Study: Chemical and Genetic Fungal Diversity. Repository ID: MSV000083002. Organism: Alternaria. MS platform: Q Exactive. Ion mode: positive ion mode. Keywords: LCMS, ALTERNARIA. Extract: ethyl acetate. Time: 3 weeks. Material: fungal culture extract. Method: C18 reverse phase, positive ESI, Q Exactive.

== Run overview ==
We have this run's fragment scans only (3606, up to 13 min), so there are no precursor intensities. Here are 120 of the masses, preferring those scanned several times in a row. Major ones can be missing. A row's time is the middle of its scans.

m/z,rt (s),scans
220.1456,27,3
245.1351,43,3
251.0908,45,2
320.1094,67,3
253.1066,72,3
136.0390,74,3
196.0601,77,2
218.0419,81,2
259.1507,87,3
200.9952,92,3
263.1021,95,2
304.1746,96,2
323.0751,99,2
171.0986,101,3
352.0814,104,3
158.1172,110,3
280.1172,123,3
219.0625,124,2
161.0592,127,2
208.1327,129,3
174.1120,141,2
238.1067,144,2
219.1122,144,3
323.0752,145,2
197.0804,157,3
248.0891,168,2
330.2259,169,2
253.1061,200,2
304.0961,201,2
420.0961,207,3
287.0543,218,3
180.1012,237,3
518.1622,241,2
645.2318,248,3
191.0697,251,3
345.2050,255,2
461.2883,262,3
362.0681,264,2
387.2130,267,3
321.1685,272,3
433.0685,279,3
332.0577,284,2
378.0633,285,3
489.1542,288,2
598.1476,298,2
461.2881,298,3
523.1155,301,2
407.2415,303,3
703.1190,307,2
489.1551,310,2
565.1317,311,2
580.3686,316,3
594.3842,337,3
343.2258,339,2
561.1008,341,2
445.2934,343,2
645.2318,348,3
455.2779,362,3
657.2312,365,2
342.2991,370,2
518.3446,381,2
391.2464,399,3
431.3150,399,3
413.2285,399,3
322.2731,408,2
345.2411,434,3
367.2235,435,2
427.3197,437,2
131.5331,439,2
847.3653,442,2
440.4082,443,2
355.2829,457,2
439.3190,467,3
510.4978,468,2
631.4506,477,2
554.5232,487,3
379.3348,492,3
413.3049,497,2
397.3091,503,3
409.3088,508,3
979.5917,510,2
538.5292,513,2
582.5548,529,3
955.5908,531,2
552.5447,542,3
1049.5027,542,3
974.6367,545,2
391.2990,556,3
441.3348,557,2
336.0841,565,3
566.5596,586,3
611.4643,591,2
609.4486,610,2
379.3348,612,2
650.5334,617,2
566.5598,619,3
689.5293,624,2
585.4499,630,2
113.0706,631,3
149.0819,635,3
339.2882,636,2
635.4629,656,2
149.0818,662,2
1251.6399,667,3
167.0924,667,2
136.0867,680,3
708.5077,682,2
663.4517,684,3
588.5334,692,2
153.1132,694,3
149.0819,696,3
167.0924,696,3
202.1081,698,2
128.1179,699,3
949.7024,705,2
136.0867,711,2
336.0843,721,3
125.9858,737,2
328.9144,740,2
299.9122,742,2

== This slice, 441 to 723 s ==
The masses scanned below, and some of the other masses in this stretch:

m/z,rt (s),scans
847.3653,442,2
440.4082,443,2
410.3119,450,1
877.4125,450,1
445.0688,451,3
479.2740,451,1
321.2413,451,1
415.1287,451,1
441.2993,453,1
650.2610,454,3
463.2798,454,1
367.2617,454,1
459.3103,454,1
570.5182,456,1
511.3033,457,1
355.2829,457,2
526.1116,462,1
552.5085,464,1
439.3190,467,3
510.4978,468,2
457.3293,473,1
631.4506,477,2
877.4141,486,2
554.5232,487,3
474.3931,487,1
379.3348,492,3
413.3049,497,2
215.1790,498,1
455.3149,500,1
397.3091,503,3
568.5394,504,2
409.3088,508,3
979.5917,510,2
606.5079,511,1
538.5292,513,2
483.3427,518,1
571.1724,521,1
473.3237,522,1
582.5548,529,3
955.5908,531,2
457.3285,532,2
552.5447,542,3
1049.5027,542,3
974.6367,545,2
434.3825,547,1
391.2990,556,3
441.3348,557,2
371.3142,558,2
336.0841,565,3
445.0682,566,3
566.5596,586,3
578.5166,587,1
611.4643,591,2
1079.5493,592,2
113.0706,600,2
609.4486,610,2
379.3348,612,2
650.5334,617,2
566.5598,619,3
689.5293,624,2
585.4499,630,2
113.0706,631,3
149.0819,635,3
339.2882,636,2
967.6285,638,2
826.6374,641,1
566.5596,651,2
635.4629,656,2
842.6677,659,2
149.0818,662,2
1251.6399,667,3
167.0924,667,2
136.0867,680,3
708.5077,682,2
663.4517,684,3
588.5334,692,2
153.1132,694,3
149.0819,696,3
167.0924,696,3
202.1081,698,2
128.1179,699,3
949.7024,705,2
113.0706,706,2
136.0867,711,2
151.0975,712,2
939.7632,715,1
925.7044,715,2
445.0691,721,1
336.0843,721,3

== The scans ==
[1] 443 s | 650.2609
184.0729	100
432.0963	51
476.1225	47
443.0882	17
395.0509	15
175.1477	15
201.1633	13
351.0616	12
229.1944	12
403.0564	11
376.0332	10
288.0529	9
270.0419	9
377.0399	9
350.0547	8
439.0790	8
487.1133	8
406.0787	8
Not annotated.

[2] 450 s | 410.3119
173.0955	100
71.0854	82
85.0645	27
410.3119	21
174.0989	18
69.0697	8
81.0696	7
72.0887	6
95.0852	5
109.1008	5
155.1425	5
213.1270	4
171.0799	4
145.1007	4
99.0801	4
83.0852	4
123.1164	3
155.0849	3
Composition C28H41O2+; not identified further. The selected precursor is its M+1 isotope peak. Estimated probability 0.96.

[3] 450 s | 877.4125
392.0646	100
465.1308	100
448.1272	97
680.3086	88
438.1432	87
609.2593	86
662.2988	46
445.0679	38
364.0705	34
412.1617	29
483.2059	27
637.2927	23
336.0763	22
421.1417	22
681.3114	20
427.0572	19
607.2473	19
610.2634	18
Unassigned.

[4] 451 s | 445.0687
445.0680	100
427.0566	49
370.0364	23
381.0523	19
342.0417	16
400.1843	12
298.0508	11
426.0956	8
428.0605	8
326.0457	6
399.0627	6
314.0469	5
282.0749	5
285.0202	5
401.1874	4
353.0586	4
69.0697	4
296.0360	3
Precursor loses CH2O2 to 399.0627, CH2O2 + H2O to 381.0523, C2H5NO2 to 370.0364. Tentative composition C20H17N2O8S+.

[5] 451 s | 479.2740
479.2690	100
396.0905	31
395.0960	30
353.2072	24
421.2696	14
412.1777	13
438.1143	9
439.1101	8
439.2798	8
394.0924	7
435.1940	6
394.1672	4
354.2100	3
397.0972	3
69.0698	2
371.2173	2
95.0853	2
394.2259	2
By mass alone: 95.0853 C7H11+, 69.0698 C5H9+.

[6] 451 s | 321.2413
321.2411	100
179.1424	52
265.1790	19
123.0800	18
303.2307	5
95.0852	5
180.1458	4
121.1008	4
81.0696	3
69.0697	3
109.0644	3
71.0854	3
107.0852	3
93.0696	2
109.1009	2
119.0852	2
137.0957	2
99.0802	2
Precursor loses H2O to 303.2307, C4H8 to 265.1790. Tentatively the lipid FA 20:4;O (C20H32O3, [M+H]+). Estimated probability 0.53.

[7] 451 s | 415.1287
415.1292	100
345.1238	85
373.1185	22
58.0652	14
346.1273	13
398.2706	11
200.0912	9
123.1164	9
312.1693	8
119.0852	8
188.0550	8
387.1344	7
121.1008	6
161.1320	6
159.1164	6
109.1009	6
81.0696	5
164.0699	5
Precursor loses C2H2O to 373.1185. C23H24ClO5+; most likely C23H23ClO5 as [M+H]+. No structure assigned. Estimated probability 0.84.
Ranked candidates for C23H23ClO5 [M+H]+: CCC(C)C=C(C)C=CC1=CC2=C(Cl)C3=C(C(C)=O)C(=O)OC3(C)C(=O)C2=CO1 19% | Rubrorotiorin, CCC(C)C=C(C)C=CC1=CC2=C(Cl)C(=O)C3(C)OC(=O)C(C(C)=O)=C3C2=CO1 19% | not listed 62%

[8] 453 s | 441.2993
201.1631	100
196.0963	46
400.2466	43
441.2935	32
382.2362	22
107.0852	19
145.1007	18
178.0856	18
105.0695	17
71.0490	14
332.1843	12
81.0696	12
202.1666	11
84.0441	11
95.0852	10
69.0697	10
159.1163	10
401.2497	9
Tentative composition C28H41O4+. A better scan would help confirm this. Estimated probability 0.88.

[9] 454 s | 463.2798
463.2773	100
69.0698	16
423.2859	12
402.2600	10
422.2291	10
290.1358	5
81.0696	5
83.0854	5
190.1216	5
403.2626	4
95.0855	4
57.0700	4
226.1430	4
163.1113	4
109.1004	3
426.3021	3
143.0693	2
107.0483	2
By mass alone: 95.0855 C7H11+, 83.0854 C6H11+, 81.0696 C6H9+, 69.0698 C5H9+, 57.0700 C4H9+. Candidate ion formulas, none certain: C23H44O7P+, score 0.76. The first would be C23H43O7P as [M+H]+.

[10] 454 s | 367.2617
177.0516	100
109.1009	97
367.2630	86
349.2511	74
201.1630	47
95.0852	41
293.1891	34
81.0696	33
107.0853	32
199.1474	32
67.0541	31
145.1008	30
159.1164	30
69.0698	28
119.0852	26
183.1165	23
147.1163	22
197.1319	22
Precursor loses H2O to 349.2511. Composition C25H35O2+; not identified further. Estimated probability 1.00. Class: Prenol lipids.

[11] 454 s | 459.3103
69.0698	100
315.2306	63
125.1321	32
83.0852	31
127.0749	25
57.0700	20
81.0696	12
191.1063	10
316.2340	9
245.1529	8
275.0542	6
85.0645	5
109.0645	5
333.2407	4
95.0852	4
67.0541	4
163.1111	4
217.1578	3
Tentatively Chaxine B, CC(C)C(C)C=CC(C)C1CCC2C(=CC(=O)OC3(C)CCC(O)CC3=O)C(=O)CCC21C or a related isomer (C28H42O5, [M+H]+). Estimated probability 0.52.
Ranked candidates for C28H42O5 [M+H]+: Chaxine B, CC(C)C(C)C=CC(C)C1CCC2C(=CC(=O)OC3(C)CCC(O)CC3=O)C(=O)CCC21C 38% | CC(C)C(C)C=CC(C)C1CCC2C(=CC(=O)OC3CCC(C)(O)C(=O)C3)C(=O)CCC21C 22% | not listed 40%

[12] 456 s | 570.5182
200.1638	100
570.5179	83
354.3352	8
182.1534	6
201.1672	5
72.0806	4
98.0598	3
Candidate ion formulas, none certain: C33H68N3O4+, score 0.24.

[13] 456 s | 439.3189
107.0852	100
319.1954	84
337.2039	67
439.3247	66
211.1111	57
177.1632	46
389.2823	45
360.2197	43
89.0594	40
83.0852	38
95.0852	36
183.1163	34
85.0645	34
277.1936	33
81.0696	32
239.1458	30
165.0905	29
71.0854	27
By mass alone: 107.0852 C8H11+, 95.0852 C7H11+, 89.0594 C4H9O2+, 85.0645 C5H9O+, 83.0852 C6H11+. Often a marker: 89.0594 (polyethylene glycol unit); isomers are possible.

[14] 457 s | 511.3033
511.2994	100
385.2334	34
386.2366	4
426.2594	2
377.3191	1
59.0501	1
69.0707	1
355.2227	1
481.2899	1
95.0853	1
C29H44NaO6+; most likely C29H44O6 as [M+Na]+. No structure assigned. Estimated probability 0.96. Class: Steroids and steroid derivatives.
Ranked candidates for C29H44O6 [M+Na]+: CC(C)C1=CC(=O)OC1C(O)C(C)C1CCC2C3CC(=O)C4CC(O)C(O)CC4(C)C3CCC12C 34% | not listed 66%

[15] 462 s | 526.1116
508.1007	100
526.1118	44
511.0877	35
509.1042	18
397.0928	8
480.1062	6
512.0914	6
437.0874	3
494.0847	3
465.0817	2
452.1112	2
Composition C29H20NO9+; not identified further. Estimated probability 0.95.

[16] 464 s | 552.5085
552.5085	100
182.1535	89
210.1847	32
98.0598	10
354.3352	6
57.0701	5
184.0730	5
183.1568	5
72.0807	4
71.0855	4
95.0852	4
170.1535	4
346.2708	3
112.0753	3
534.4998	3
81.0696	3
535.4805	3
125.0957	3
Level 4: C33H65N3O3 | [M+H]+.

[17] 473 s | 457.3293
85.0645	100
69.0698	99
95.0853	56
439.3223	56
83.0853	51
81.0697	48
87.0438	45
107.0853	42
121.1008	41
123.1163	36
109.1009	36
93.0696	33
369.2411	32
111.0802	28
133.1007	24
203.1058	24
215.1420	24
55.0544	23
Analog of Ergosterol peroxide (CC(C)C(C)C=CC(C)C1CCC2C1(C)CCC1C23C=CC2(CC(O)CCC12C)OO3); mass difference +27.9949, +CO. Ion C29H45O4+, neutral C29H44O4. The link is tentative.

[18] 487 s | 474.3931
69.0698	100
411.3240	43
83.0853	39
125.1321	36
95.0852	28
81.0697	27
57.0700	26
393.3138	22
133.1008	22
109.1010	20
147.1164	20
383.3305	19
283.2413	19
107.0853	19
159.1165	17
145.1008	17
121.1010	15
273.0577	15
C30H52NO3+; most likely C30H48O3 as [M+NH4]+. No structure assigned. Estimated probability 0.77.

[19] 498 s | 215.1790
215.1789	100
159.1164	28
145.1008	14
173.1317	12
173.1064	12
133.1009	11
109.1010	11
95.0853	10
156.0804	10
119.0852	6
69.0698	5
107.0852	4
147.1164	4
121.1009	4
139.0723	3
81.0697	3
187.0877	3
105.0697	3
Composition C16H23+; not identified further. Estimated probability 1.00.

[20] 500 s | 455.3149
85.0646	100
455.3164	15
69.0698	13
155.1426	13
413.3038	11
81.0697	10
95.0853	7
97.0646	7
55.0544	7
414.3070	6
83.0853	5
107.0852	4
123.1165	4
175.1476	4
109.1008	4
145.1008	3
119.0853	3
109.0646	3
Precursor loses C2H2O to 413.3038. By mass alone: 155.1426 C10H19O+, 95.0853 C7H11+, 85.0646 C5H9O+, 81.0697 C6H9+, 69.0698 C5H9+. Candidate ion formulas, none certain: C29H43O4+, score 0.61.

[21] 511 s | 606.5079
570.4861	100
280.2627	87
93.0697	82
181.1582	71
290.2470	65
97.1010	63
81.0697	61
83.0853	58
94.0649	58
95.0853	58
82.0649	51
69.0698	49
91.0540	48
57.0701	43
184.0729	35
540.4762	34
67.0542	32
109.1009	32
Formula only (level 4): ion C37H68NO5+; adduct uncertain.

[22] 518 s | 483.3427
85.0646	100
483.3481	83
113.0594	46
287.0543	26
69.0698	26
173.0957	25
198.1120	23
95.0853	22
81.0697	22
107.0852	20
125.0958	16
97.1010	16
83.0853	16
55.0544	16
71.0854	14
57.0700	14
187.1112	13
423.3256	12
By mass alone: 113.0594 C6H9O2+, 95.0853 C7H11+, 85.0646 C5H9O+, 81.0697 C6H9+, 69.0698 C5H9+. Candidate ion formulas, none certain: C29H48NaO4+, score 0.24; C26H47N2O6+, score 0.10.

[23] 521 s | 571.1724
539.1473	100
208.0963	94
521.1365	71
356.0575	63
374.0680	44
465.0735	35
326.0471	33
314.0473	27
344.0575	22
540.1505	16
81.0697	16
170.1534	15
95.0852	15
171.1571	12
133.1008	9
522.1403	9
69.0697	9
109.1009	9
Precursor loses CH4O to 539.1473. By mass alone: 170.1534 C10H20NO+, 133.1008 C10H13+, 95.0852 C7H11+, 81.0697 C6H9+, 69.0697 C5H9+.

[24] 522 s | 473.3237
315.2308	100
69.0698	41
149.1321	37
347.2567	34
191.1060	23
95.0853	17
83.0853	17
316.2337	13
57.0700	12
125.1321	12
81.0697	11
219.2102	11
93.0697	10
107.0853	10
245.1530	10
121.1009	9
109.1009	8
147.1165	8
C29H45O5+; most likely C29H44O5 as [M+H]+. No structure assigned. Estimated probability 0.76.

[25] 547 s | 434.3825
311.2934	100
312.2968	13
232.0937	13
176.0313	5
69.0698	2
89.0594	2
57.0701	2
Composition C24H52NO5+; not identified further. Much of the strong signal is not assigned to this ion.

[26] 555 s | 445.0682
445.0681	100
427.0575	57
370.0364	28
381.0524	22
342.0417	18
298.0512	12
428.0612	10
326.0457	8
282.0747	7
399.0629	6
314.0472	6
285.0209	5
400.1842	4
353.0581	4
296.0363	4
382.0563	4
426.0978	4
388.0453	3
Precursor loses H2O to 427.0575, CH2O2 to 399.0629, CH2O2 + H2O to 381.0524, C2H5NO2 to 370.0364. Tentative composition C20H17N2O8S+. Estimated probability 0.59.

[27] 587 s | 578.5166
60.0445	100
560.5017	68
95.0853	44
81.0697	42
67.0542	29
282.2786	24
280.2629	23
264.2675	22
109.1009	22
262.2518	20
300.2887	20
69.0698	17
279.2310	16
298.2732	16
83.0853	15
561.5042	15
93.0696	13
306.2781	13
By mass alone: 109.1009 C8H13+, 95.0853 C7H11+, 81.0697 C6H9+, 67.0542 C5H7+, 60.0445 C2H6NO+.

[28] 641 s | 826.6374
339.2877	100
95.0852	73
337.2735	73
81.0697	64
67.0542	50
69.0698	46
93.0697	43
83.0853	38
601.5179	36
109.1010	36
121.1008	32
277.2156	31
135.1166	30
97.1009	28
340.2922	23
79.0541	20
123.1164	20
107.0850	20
By mass alone: 95.0852 C7H11+, 93.0697 C7H9+, 81.0697 C6H9+, 69.0698 C5H9+, 67.0542 C5H7+.

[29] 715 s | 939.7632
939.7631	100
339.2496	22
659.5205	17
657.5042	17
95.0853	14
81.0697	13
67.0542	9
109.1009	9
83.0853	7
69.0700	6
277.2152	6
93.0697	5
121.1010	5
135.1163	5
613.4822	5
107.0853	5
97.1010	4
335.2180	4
Tentative composition C57H104NaO8+.

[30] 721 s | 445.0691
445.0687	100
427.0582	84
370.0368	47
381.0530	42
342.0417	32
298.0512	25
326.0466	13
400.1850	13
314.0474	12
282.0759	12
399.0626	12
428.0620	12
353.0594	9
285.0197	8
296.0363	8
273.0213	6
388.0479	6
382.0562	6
Precursor loses H2O to 427.0582, CH2O2 + H2O to 381.0530, C2H5NO2 to 370.0368. Tentative composition C20H17N2O8S+. Estimated probability 0.59.

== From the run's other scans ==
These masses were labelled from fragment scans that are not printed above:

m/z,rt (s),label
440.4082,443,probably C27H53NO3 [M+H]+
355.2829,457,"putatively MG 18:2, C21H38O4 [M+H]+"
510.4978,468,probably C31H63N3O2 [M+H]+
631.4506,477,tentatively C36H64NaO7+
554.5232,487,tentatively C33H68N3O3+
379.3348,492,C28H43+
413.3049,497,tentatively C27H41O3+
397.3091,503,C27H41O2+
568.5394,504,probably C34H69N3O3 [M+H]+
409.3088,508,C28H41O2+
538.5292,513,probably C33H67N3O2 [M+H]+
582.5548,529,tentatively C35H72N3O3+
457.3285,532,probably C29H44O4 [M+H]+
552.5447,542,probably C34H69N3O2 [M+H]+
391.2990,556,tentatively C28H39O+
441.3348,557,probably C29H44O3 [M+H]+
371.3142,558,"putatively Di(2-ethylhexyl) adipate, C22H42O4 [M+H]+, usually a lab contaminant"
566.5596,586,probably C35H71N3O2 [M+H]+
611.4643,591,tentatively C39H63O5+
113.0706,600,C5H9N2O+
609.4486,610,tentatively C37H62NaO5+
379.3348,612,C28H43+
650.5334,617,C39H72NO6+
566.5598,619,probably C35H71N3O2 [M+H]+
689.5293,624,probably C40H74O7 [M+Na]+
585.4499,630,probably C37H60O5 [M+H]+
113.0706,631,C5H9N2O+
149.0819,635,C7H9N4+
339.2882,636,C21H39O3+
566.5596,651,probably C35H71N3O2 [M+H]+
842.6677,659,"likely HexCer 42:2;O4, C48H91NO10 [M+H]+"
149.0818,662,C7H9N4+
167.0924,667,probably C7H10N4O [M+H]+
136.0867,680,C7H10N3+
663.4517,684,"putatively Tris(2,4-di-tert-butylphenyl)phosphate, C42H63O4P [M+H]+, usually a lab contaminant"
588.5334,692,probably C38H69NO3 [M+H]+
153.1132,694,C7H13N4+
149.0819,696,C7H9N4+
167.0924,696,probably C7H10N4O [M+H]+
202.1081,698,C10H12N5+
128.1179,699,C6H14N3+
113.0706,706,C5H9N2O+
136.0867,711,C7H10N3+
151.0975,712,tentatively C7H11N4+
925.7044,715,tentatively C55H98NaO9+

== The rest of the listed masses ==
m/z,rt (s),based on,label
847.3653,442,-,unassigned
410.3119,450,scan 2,perhaps an isotope peak of C28H41O2+
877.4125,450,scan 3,unassigned
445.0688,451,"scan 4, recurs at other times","tentatively C20H17N2O8S+ (perhaps background, or a peak's tail)"
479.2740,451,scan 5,unassigned
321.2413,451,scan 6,"tentatively FA 20:4;O, C20H32O3 [M+H]+"
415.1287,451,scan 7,probably C23H23ClO5 [M+H]+
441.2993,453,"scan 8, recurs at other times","tentatively C28H41O4+ (perhaps background, or a peak's tail)"
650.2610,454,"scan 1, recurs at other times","unassigned (perhaps background, or a peak's tail)"
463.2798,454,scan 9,unassigned
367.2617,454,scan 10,C25H35O2+
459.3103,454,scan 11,"tentatively Chaxine B or an isomer, C28H42O5 [M+H]+"
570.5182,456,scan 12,unassigned
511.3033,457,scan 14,probably C29H44O6 [M+Na]+
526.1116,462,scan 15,C29H20NO9+
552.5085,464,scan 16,probably C33H65N3O3 [M+H]+
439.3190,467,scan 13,unassigned
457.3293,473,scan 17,C29H45O4+
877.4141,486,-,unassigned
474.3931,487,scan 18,probably C30H48O3 [M+NH4]+
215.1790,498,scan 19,C16H23+
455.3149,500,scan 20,unassigned
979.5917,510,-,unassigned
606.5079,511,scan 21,C37H68NO5+
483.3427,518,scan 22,unassigned
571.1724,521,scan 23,unassigned
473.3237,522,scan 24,probably C29H44O5 [M+H]+
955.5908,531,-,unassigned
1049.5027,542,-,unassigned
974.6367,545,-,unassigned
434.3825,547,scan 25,probably C24H52NO5+ (the spectrum may be mixed)
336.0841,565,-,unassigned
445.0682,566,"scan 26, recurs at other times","tentatively C20H17N2O8S+ (perhaps background, or a peak's tail)"
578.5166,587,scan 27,unassigned
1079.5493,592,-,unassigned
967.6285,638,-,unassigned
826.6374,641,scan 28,unassigned
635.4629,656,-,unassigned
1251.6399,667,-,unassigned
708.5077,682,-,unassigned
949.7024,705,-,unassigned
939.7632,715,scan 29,tentatively C57H104NaO8+
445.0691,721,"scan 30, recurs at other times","tentatively C20H17N2O8S+ (perhaps background, or a peak's tail)"
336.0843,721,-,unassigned